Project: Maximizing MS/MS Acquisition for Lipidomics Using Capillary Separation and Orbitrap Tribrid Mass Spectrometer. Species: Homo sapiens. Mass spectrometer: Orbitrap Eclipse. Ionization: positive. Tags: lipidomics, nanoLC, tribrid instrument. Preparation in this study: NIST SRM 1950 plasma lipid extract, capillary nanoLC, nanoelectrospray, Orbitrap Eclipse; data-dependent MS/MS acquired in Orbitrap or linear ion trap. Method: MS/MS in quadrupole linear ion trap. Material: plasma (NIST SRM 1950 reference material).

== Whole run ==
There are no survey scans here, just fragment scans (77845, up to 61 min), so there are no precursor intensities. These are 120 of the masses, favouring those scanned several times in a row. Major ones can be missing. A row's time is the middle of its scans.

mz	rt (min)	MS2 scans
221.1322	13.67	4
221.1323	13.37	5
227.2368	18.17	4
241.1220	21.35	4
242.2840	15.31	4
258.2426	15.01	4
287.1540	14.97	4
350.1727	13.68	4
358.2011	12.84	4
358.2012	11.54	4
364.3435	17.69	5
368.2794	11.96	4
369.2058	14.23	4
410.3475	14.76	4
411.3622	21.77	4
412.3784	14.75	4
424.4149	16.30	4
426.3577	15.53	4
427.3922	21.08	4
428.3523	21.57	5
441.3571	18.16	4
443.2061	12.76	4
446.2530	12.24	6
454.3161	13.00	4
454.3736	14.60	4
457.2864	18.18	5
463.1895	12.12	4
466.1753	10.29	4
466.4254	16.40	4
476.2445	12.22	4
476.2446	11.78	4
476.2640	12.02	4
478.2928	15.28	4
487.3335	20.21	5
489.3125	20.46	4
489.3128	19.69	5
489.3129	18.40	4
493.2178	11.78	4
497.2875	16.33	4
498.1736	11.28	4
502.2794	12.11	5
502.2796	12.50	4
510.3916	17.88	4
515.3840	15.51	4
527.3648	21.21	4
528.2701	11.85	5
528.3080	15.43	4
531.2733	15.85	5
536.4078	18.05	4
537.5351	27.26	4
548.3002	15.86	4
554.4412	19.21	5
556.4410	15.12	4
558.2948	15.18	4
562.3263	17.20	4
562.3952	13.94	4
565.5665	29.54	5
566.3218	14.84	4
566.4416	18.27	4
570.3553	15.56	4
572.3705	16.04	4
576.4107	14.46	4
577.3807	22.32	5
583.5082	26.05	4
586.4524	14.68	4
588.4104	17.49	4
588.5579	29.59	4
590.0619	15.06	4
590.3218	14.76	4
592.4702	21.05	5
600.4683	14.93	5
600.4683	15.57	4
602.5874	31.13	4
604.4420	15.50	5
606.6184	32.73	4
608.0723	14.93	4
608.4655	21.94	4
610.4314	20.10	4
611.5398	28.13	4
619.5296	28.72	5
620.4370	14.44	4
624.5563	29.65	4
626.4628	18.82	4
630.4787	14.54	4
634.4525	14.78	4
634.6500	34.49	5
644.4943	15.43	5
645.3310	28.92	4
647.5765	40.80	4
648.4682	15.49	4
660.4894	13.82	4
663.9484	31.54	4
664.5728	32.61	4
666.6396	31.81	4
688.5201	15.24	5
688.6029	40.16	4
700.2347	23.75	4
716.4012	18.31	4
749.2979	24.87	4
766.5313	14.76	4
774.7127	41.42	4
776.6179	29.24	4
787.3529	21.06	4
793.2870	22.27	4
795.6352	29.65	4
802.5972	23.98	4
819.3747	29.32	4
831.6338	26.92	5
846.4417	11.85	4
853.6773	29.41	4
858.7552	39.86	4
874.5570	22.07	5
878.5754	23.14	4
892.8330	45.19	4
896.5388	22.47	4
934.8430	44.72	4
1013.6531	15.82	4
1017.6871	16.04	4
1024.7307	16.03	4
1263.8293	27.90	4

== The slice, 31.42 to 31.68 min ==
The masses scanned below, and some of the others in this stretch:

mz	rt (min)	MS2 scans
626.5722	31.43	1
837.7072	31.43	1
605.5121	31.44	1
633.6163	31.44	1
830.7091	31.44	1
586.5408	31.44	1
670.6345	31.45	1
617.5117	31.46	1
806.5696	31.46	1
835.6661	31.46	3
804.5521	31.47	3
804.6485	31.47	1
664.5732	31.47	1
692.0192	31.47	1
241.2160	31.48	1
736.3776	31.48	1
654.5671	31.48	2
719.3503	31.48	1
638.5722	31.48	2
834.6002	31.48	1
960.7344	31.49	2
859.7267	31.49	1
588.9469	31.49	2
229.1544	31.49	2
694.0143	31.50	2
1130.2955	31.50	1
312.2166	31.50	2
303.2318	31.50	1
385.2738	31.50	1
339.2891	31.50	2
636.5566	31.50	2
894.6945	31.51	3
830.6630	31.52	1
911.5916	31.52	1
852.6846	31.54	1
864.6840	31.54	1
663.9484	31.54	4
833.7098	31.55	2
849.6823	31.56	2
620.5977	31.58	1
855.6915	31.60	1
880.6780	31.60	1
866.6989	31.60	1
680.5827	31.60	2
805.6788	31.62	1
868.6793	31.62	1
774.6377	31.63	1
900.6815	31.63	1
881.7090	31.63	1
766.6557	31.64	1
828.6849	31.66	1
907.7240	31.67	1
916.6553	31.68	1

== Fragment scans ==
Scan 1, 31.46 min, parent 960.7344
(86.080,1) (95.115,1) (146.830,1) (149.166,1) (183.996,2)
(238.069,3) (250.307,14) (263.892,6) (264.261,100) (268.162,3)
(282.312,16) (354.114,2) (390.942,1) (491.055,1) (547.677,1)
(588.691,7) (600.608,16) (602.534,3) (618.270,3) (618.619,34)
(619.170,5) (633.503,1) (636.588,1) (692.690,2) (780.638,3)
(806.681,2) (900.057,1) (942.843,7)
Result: Ion formula probably C53H102NO13+. Much of the strong signal is not assigned to this ion.

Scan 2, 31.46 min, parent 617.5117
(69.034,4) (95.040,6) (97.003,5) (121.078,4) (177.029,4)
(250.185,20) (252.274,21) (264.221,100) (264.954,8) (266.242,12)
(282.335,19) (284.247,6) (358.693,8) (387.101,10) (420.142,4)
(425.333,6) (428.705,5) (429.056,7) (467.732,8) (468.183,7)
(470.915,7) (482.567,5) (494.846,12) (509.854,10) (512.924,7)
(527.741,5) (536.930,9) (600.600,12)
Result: Ion formula probably C37H70NaO5+. Another ion of the same compound would help confirm this. Much of the strong signal is not assigned to this ion.

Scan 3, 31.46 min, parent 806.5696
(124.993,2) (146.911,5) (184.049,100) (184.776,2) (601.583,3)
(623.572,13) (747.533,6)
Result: Ion formula probably C46H81NO8P+. This scan alone may not settle the call. Estimated probability 0.72.
Peak assignments:
- 747.533 C44H76O7P+
- 623.572 C43H75O2+

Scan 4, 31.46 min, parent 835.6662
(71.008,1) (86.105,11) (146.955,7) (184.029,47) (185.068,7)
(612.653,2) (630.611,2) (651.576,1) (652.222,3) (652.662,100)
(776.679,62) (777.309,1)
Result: C47H93N2NaO6P+; most likely C47H93N2O6P as [M+Na]+. No structure assigned. Estimated probability 0.89. Class: Sphingolipids. This scan alone may not settle the call.

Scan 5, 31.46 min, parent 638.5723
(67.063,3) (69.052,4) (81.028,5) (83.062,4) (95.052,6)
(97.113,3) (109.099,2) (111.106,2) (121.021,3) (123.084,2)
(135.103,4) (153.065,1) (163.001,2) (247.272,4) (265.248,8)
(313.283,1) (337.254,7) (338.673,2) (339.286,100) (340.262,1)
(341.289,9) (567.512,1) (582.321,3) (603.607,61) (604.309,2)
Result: Ion formula probably C39H76NO5+.

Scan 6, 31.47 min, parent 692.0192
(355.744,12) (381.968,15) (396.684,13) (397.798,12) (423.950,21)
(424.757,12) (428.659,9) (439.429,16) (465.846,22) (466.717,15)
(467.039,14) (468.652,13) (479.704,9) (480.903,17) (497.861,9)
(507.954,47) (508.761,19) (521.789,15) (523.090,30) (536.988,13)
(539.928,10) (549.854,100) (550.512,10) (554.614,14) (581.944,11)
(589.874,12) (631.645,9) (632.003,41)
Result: Reads as inorganic or metal-containing ion. Estimated probability 0.65.

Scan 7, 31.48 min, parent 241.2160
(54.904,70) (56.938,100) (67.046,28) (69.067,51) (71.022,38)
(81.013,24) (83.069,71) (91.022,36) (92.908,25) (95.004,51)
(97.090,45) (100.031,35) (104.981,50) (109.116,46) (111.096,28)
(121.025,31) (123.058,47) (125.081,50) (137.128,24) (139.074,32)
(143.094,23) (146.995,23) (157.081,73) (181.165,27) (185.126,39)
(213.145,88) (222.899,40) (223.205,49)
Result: Ion formula probably C15H29O2+. Much of the strong signal is not assigned to this ion.

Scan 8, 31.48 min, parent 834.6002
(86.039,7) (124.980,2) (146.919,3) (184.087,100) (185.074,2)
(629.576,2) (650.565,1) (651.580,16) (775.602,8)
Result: Ion formula probably C48H85NO8P+. Estimated probability 0.86. Class: Glycerophospholipids. This scan alone may not settle the call.
Peak assignments:
- 651.580 C41H80O3P+
- 184.087 C13H12O+•

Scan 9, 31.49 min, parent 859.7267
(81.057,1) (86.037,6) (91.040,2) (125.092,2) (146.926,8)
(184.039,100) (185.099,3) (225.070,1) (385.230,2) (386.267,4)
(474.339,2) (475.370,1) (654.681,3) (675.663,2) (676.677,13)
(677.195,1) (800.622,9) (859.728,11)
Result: A weak lead: SM 44:1;O3, C49H99N2O7P, [M+H]+. This scan alone may not settle the call. Estimated probability 0.69.
Peak assignments:
- 859.728 C49H100N2O7P+ precursor
- 184.039 C11H6NO2+

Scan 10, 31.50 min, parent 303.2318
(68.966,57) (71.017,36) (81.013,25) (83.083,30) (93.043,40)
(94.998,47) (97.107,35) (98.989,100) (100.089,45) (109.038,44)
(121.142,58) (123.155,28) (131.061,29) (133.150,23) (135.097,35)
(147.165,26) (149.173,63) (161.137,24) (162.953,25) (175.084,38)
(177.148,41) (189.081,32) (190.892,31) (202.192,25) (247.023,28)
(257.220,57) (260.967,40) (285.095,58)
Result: Ion formula probably C20H31O2+. Much of the strong signal is not assigned to this ion.

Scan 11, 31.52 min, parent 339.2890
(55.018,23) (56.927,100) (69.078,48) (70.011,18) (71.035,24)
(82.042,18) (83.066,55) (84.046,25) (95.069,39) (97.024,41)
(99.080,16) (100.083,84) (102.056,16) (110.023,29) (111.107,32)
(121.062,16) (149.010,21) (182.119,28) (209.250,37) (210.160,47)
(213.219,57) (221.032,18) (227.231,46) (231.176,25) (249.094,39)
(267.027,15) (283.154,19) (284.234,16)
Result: Unknown.

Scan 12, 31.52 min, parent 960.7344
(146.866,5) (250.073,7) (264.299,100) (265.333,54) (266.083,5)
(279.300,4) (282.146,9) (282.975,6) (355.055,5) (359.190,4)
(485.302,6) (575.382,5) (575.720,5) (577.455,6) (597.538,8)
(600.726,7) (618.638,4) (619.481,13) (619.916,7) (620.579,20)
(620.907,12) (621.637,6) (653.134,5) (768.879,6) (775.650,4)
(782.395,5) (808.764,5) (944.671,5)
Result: Composition C53H102NO13+; not identified further. This scan alone may not settle the call. Much of the strong signal is not assigned to this ion.

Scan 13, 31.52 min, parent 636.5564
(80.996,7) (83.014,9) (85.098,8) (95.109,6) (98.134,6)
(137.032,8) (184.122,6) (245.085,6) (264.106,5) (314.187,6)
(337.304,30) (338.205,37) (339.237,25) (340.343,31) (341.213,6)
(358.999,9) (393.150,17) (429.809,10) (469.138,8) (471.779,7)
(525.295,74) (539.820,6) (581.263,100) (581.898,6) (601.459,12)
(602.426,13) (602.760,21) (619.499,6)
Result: Ion formula probably C39H74NO5+. Much of the strong signal is not assigned to this ion.

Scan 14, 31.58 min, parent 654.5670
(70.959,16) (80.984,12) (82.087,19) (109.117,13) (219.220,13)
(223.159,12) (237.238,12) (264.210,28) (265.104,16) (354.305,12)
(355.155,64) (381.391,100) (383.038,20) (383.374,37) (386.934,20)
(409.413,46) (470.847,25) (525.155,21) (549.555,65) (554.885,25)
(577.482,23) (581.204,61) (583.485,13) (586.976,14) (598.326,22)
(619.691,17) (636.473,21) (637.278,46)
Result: Ion formula probably C39H76NO6+. This scan alone may not settle the call.

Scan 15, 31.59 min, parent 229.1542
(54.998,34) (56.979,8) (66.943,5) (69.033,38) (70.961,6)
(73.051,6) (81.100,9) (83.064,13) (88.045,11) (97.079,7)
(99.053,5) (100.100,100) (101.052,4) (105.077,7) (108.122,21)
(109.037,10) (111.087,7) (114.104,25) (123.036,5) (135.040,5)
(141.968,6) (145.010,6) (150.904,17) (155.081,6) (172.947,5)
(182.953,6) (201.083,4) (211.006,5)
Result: Ion formula probably C11H21N2O3+. This scan alone may not settle the call. Estimated probability 0.56.
Peak assignments:
- 155.081 C7H11N2O2+
- 69.033 C4H5O+

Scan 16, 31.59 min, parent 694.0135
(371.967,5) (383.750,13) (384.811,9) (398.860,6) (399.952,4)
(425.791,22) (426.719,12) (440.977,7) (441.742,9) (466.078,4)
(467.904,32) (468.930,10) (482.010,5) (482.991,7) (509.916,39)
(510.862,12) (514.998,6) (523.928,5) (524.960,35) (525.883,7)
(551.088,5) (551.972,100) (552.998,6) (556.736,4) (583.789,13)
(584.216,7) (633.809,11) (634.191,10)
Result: Reads as inorganic or metal-containing ion. Estimated probability 0.65.

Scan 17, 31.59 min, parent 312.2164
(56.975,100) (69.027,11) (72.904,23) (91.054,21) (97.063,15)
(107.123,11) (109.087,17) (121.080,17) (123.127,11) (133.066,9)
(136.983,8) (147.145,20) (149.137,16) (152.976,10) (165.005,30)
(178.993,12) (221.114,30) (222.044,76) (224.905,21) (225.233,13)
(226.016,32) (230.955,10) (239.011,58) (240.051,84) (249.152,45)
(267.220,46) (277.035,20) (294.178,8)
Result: Ion formula probably C17H30NO4+. This scan alone may not settle the call. Much of the strong signal is not assigned to this ion.

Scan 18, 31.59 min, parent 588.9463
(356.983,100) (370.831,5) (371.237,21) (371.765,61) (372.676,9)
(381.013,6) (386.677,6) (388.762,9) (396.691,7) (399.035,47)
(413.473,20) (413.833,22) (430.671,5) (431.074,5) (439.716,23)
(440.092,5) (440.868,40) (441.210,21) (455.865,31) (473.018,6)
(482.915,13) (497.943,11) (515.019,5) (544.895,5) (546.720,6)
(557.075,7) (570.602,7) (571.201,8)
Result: Reads as inorganic or metal-containing ion. Estimated probability 0.65.

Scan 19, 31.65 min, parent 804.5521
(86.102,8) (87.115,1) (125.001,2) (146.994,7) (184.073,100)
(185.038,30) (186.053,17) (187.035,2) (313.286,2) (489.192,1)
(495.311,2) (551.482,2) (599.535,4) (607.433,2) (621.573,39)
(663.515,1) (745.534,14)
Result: phosphatidylcholine; PC 38:7; C46H78NO8P; [M+H]+.
Peak assignments:
- 186.053 C4H13NO5P+
- 184.073 C5H15NO4P+

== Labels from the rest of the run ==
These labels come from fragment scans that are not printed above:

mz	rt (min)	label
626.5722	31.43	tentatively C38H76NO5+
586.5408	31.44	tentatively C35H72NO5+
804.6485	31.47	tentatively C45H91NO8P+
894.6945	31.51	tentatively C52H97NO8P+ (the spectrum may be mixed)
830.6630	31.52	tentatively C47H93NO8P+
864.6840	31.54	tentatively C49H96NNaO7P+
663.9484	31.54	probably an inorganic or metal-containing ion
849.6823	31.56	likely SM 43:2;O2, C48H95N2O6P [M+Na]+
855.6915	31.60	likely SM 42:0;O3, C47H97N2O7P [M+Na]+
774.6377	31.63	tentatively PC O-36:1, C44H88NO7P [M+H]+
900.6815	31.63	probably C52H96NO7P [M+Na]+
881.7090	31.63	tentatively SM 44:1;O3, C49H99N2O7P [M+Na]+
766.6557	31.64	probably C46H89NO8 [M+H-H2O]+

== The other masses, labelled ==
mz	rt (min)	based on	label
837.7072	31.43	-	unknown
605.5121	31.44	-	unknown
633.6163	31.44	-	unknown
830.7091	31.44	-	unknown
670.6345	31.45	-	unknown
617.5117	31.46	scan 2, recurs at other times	tentatively C37H70NaO5+ (the spectrum may be mixed) (perhaps background, or a peak's tail)
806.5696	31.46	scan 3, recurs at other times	tentatively C46H81NO8P+ (perhaps background, or a peak's tail)
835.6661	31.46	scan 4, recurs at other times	probably C47H93N2O6P [M+Na]+ (perhaps background, or a peak's tail)
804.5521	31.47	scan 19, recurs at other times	PC 38:7, C46H78NO8P [M+H]+ (perhaps background, or a peak's tail)
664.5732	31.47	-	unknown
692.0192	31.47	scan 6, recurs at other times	probably an inorganic or metal-containing ion (perhaps background, or a peak's tail)
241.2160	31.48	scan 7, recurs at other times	tentatively C15H29O2+ (the spectrum may be mixed) (perhaps background, or a peak's tail)
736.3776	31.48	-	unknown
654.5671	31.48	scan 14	tentatively C39H76NO6+
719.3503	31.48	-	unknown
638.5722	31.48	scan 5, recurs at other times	tentatively C39H76NO5+ (perhaps background, or a peak's tail)
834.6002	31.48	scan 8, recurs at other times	tentatively C48H85NO8P+ (perhaps background, or a peak's tail)
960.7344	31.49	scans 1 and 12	tentatively C53H102NO13+ (the spectrum may be mixed)
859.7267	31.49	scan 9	tentatively SM 44:1;O3, C49H99N2O7P [M+H]+
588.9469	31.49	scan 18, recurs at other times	probably an inorganic or metal-containing ion (perhaps background, or a peak's tail)
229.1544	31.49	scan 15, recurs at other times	tentatively C11H21N2O3+ (perhaps background, or a peak's tail)
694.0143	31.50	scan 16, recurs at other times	probably an inorganic or metal-containing ion (perhaps background, or a peak's tail)
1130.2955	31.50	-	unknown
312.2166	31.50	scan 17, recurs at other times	tentatively C17H30NO4+ (the spectrum may be mixed) (perhaps background, or a peak's tail)
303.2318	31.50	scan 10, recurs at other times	tentatively C20H31O2+ (the spectrum may be mixed) (perhaps background, or a peak's tail)
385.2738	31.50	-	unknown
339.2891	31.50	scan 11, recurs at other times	unknown (perhaps background, or a peak's tail)
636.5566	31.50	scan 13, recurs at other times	tentatively C39H74NO5+ (the spectrum may be mixed) (perhaps background, or a peak's tail)
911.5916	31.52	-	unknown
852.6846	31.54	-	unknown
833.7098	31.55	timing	probably [M+H]+ of the molecule that gives 855.6915 (likely SM 42:0;O3)
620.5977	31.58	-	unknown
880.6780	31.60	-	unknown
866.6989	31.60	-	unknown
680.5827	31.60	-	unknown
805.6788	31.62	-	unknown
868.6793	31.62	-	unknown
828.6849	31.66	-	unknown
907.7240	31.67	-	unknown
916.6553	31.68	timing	probably [M+K]+ of the molecule that gives 900.6815 (C52H96NO7P)

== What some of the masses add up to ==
- At 31.60 min, 2 masses probably come from one molecule, likely SM 42:0;O3 (C47H97N2O7P): 855.6915 [M+Na]+ and 833.7098 [M+H]+.
- At 31.63 min, 2 masses probably come from one molecule, C52H96NO7P: 900.6815 [M+Na]+ and 916.6553 [M+K]+.